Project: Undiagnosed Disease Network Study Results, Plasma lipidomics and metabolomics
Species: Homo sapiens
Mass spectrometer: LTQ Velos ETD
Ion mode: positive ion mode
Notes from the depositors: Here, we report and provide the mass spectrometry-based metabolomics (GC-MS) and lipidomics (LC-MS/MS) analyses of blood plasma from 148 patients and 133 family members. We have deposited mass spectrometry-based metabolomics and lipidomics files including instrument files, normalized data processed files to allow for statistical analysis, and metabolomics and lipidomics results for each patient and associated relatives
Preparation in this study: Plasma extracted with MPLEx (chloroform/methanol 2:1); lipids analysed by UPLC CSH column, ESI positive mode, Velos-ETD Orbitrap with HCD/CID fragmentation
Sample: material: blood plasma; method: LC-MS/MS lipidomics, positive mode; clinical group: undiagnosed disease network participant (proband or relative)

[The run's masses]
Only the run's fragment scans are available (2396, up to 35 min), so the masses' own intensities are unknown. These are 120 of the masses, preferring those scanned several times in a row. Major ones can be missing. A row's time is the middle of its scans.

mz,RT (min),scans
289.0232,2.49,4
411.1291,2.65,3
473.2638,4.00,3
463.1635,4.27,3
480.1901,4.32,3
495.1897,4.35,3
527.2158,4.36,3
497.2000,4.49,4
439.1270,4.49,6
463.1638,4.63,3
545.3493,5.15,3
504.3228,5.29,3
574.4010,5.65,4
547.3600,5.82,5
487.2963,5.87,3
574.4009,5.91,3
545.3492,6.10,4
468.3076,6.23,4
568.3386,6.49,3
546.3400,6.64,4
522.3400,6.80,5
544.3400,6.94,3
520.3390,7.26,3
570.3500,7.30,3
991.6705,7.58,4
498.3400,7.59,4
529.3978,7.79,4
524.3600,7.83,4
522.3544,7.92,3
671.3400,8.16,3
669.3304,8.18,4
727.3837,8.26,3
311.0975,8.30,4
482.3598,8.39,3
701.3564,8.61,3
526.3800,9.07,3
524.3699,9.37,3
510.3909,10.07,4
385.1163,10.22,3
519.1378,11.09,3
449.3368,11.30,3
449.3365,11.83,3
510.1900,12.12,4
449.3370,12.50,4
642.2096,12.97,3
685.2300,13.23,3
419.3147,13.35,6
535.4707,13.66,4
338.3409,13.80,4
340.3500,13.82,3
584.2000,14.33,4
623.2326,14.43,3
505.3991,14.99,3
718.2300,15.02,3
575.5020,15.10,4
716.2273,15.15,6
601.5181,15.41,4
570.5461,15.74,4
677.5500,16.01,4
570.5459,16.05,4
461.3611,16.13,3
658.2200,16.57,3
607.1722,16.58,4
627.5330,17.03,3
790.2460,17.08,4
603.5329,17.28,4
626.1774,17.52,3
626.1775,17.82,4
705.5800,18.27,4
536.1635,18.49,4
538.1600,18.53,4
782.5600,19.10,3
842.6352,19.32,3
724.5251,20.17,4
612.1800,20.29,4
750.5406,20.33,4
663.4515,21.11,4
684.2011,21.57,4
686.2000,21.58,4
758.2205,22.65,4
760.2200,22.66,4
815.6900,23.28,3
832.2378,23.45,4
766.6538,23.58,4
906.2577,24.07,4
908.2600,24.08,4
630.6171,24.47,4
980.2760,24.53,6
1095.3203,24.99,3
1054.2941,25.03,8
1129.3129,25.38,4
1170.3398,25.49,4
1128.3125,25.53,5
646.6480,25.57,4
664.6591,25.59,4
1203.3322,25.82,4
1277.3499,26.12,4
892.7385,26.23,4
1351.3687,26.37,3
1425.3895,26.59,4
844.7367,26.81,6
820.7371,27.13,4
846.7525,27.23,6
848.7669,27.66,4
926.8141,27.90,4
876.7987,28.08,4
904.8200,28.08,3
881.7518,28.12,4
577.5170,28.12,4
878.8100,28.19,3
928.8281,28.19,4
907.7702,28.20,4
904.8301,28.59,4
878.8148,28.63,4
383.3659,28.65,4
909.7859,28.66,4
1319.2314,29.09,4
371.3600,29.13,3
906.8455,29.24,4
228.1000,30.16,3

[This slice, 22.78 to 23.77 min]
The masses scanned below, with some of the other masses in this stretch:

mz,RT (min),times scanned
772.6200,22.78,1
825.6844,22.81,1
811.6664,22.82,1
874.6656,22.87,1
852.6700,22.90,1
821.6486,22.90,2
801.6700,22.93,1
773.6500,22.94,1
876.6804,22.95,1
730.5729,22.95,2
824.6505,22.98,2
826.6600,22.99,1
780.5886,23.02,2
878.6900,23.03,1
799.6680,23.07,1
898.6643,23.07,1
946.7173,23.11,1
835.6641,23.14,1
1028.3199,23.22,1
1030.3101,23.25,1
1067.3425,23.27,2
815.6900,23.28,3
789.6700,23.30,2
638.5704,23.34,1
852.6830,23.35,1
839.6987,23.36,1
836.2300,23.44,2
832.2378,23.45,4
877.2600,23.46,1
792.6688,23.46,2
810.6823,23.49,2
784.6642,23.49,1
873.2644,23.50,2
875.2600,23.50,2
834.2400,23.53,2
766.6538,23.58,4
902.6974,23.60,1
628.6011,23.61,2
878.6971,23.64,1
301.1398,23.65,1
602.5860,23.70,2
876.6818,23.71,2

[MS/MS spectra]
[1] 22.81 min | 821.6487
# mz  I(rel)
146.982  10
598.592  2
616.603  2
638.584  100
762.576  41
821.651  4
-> Likely formula C46H91N2O6P ([M+Na]+, ion C46H91N2NaO6P+). (p = 0.99). Likely class: Sphingolipids.
Assigned peaks: 821.651 = precursor | 762.576 = C43H82NNaO6P+ (C3H9N lost) | 146.982 = C2H5NaO4P+

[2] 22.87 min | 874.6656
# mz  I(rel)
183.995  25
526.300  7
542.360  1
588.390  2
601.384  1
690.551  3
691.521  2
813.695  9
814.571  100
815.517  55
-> Tentative composition C52H93NO7P+. This scan alone may not settle the call. Some main peaks are unassigned, so the spectrum may be mixed.

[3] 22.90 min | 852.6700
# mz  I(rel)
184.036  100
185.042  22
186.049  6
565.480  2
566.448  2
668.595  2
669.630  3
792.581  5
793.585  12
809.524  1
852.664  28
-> A weak lead: PC 42:3, C50H94NO8P, [M+H-H2O]+. What was isolated is the M+2 isotope of that ion. (p = 0.56)

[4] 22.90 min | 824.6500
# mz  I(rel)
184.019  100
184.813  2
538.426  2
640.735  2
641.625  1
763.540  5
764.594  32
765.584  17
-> Tentative composition C48H91NO7P+. This scan alone may not settle the call. Some main peaks are unassigned, so the spectrum may be mixed.

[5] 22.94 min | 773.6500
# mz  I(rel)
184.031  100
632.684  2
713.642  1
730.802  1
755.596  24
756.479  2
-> Tentative composition C44H90N2O6P+. (p = 0.50)

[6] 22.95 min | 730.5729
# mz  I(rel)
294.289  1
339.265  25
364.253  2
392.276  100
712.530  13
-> Tentative composition C41H81NO7P+. This scan alone may not settle the call.

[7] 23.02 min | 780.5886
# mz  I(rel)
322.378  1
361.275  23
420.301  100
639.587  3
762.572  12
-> Tentative composition C45H83NO7P+. (p = 0.90). Likely class: Glycerophospholipids.
Assigned peaks: 361.275 = C26H35N+•

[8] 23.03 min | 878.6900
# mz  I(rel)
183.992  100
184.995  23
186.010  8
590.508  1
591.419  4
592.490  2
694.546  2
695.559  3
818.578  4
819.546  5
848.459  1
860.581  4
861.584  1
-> Tentative composition C52H95NO7P+. What was isolated is the M+2 isotope of that ion. (p = 0.54)

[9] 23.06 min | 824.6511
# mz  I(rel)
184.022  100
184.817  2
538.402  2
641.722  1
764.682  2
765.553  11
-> Tentative composition C48H91NO7P+. Some main peaks are unassigned, so the spectrum may be mixed.

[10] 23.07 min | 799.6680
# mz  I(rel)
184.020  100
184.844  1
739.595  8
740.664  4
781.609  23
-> Tentative composition C46H92N2O6P+. This scan alone may not settle the call.

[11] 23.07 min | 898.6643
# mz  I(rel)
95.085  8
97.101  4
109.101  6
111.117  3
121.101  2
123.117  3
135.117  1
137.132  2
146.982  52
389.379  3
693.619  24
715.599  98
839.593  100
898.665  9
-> A weak lead: PC O-44:6, C52H94NO7P, [M+Na]+. (p = 0.67).
Assigned peaks: 898.665 = precursor | 839.593 = C49H85NaO7P+ (C3H9N lost) | 693.619 = C47H81O3+ | 146.982 = C2H5NaO4P+ | 109.101 = C8H13+ | 95.085 = C7H11+

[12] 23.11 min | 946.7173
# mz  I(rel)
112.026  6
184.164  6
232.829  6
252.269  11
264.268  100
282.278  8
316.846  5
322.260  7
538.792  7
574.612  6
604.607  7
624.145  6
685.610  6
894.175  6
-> Likely formula C52H99NO13 ([M+H]+, ion C52H100NO13+). This scan alone may not settle the call. (p = 0.93).
Assigned peaks: 322.260 = C16H36NO5+ | 282.278 = C18H36NO+ | 264.268 = C18H34N+ | 252.269 = C17H34N+

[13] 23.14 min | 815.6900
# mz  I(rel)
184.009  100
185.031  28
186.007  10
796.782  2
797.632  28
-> Tentative composition C47H94N2O6P+. What was isolated is the M+2 isotope of that ion.

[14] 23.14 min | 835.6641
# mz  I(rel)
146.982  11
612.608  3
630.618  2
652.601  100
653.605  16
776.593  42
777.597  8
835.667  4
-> [M+Na]+ of SM 42:2;O2, C47H93N2O6P. (p = 0.93).
Assigned peaks: 835.667 = precursor | 776.593 = C44H84NNaO6P+ (C3H9N lost) | 146.982 = C2H5NaO4P+

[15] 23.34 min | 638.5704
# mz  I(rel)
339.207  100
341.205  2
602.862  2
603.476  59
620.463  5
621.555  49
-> The ion is C39H76NO5+. This scan alone may not settle the call. Some main peaks are unassigned, so the spectrum may be mixed.

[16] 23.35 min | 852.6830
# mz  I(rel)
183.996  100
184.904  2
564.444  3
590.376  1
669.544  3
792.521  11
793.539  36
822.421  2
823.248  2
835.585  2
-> Tentative composition C50H95NO7P+. This scan alone may not settle the call.

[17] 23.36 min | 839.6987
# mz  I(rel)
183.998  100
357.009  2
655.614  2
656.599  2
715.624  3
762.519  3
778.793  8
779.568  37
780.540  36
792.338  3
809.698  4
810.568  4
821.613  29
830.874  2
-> Tentative composition C49H96N2O6P+. This scan alone may not settle the call. Some main peaks are unassigned, so the spectrum may be mixed.

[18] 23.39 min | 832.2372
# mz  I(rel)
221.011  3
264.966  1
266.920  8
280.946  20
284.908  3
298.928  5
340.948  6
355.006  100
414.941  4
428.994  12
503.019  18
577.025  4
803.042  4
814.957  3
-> Reads as siloxane background ion. This scan alone may not settle the call. (p = 0.93)

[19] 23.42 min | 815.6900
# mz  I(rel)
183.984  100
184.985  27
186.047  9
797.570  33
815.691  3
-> Tentative composition C47H94N2O6P+. What was isolated is the M+2 isotope of that ion.

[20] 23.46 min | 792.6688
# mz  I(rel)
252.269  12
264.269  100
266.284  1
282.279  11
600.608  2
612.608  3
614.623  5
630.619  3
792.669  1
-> Probably HexCer 42:2;O2, C48H91NO8, as [M+H-H2O]+. (p = 0.82).
Assigned peaks: 792.669 = precursor | 614.623 = C42H80NO+ | 282.279 = C18H36NO+ | 264.269 = C18H34N+ | 252.269 = C17H34N+

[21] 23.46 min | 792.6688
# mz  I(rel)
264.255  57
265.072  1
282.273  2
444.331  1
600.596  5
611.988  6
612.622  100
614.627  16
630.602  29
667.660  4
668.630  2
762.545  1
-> Probably HexCer 42:2;O2, C48H91NO8, as [M+H-H2O]+. This scan alone may not settle the call. (p = 0.76).
Assigned peaks: 630.602 = C38H80NO5+ | 612.622 = C43H80O+•

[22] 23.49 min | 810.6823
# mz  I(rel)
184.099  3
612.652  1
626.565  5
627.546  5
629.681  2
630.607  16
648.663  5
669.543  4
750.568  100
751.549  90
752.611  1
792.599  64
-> Tentative composition C48H92NO8+. This scan alone may not settle the call. Some main peaks are unassigned, so the spectrum may be mixed.

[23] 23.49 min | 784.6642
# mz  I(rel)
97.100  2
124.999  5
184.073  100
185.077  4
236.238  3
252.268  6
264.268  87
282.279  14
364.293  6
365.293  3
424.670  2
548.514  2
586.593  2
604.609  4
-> Fragments are those of a hexosylceramide. Mass fits HexCer 18:1;O2/22:0, C46H89NO8, as [M+H]+.
Assigned peaks: 282.279 = C18H36NO+ | 264.268 = C18H34N+ | 252.268 = C17H34N+

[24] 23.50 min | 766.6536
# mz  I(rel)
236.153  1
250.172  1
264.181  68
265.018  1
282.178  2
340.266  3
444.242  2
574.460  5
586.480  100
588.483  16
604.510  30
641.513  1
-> Likely formula C46H89NO8 ([M+H-H2O]+, ion C46H88NO7+). This scan alone may not settle the call. (p = 0.92).
Assigned peaks: 264.181 = C12H26NO5+

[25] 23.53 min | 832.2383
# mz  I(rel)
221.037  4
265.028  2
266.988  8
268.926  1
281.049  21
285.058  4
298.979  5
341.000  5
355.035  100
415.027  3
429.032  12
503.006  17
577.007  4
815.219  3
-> Reads as siloxane background ion. This scan alone may not settle the call. (p = 0.93)

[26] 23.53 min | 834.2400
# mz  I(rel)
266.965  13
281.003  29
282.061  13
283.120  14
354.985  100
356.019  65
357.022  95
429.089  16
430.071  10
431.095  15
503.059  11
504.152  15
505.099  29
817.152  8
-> Reads as siloxane background ion. This scan alone may not settle the call. (p = 0.93)

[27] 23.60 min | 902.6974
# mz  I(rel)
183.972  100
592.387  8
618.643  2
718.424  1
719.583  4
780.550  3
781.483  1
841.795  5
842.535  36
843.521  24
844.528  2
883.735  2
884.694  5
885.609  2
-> Tentative composition C54H97NO7P+. This scan alone may not settle the call. Some main peaks are unassigned, so the spectrum may be mixed.

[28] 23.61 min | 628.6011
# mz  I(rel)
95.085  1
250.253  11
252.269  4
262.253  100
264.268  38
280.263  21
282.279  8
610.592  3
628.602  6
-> Level 3: Cer 42:3;O2 | C42H79NO3 | [M+H-H2O]+. Only the total of carbons and double bonds is known.
Assigned peaks: 628.602 = precursor | 282.279 = C18H36NO+ | 280.263 = C18H34NO+ | 264.268 = C18H34N+ | 262.253 = C18H32N+ | 252.269 = C17H34N+ | 250.253 = C17H32N+

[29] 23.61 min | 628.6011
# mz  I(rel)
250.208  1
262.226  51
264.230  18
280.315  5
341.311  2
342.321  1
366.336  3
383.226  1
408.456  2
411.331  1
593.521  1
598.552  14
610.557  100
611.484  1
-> The ion is C42H78NO2+. This scan alone may not settle the call. Some main peaks are unassigned, so the spectrum may be mixed.

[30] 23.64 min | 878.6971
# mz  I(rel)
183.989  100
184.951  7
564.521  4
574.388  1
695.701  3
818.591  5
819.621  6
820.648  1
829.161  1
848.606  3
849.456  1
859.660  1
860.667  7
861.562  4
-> Tentative composition C52H97NO7P+. This scan alone may not settle the call.

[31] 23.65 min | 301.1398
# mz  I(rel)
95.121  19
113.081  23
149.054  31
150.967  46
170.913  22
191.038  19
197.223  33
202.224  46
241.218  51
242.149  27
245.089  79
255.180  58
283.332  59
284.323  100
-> The ion is C16H22NaO4+. This ion alone may not settle the call.

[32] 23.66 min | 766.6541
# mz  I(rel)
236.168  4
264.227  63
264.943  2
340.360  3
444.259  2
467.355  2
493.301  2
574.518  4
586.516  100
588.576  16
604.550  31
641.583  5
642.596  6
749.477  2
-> Likely formula C46H89NO8 ([M+H-H2O]+, ion C46H88NO7+). This scan alone may not settle the call. (p = 0.92).
Assigned peaks: 641.583 = C43H77O3+ | 604.550 = C35H74NO6+ | 574.518 = C37H68NO3+

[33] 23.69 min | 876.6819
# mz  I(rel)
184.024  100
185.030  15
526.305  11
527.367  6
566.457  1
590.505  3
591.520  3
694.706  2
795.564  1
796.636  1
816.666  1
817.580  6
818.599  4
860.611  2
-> Tentative composition C52H95NO7P+. This scan alone may not settle the call.

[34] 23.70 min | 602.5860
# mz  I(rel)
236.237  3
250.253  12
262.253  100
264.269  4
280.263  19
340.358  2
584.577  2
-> The ion is C40H76NO2+. (p = 1.00).
Assigned peaks: 280.263 = C18H34NO+ | 264.269 = C18H34N+ | 262.253 = C18H32N+ | 250.253 = C17H32N+

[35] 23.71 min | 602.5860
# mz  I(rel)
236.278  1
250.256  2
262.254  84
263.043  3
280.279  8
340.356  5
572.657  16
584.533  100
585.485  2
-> The ion is C40H76NO2+. This scan alone may not settle the call. Some main peaks are unassigned, so the spectrum may be mixed.

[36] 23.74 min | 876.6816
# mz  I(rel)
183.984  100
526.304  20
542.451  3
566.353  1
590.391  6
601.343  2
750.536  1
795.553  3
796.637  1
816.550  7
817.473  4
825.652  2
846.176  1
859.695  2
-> Tentative composition C52H95NO7P+. This scan alone may not settle the call. Some main peaks are unassigned, so the spectrum may be mixed.

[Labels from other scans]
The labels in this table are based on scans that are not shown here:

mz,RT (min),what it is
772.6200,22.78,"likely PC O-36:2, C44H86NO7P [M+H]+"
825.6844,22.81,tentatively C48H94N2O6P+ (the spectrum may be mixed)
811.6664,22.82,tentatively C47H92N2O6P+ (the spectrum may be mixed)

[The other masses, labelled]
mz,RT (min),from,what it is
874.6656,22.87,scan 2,tentatively C52H93NO7P+ (the spectrum may be mixed)
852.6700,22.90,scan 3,perhaps an isotope peak of C50H93NO7P+
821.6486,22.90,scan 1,probably C46H91N2O6P [M+Na]+
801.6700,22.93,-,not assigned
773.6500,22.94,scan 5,tentatively C44H90N2O6P+
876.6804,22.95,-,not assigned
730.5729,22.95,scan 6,tentatively C41H81NO7P+
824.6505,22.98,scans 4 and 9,tentatively C48H91NO7P+ (the spectrum may be mixed)
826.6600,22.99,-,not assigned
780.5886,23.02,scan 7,tentatively C45H83NO7P+
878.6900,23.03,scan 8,perhaps an isotope peak of C52H95NO7P+
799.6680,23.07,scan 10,tentatively C46H92N2O6P+
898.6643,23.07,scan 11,"tentatively PC O-44:6, C52H94NO7P [M+Na]+"
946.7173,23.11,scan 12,probably C52H99NO13 [M+H]+
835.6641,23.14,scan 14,"SM 42:2;O2, C47H93N2O6P [M+Na]+"
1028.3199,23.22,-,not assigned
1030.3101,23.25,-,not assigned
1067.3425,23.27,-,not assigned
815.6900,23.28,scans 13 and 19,perhaps an isotope peak of C47H94N2O6P+
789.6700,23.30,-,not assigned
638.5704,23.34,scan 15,probably C39H76NO5+ (the spectrum may be mixed)
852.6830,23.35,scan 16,tentatively C50H95NO7P+
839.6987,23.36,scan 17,tentatively C49H96N2O6P+ (the spectrum may be mixed)
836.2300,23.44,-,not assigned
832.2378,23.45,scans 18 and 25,probably a siloxane background ion
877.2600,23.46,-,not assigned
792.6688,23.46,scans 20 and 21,"likely HexCer 42:2;O2, C48H91NO8 [M+H-H2O]+"
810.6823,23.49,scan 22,tentatively C48H92NO8+ (the spectrum may be mixed)
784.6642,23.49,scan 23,"HexCer 18:1;O2/22:0, C46H89NO8 [M+H]+"
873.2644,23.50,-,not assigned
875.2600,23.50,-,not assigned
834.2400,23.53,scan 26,probably a siloxane background ion
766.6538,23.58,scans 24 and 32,probably C46H89NO8 [M+H-H2O]+
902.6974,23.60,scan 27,tentatively C54H97NO7P+ (the spectrum may be mixed)
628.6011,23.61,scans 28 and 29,"Cer 42:3;O2, C42H79NO3 [M+H-H2O]+"
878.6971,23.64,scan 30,tentatively C52H97NO7P+
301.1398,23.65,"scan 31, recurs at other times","probably C16H22NaO4+ (perhaps background, or a peak's tail)"
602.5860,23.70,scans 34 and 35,C40H76NO2+
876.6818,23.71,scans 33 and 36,tentatively C52H95NO7P+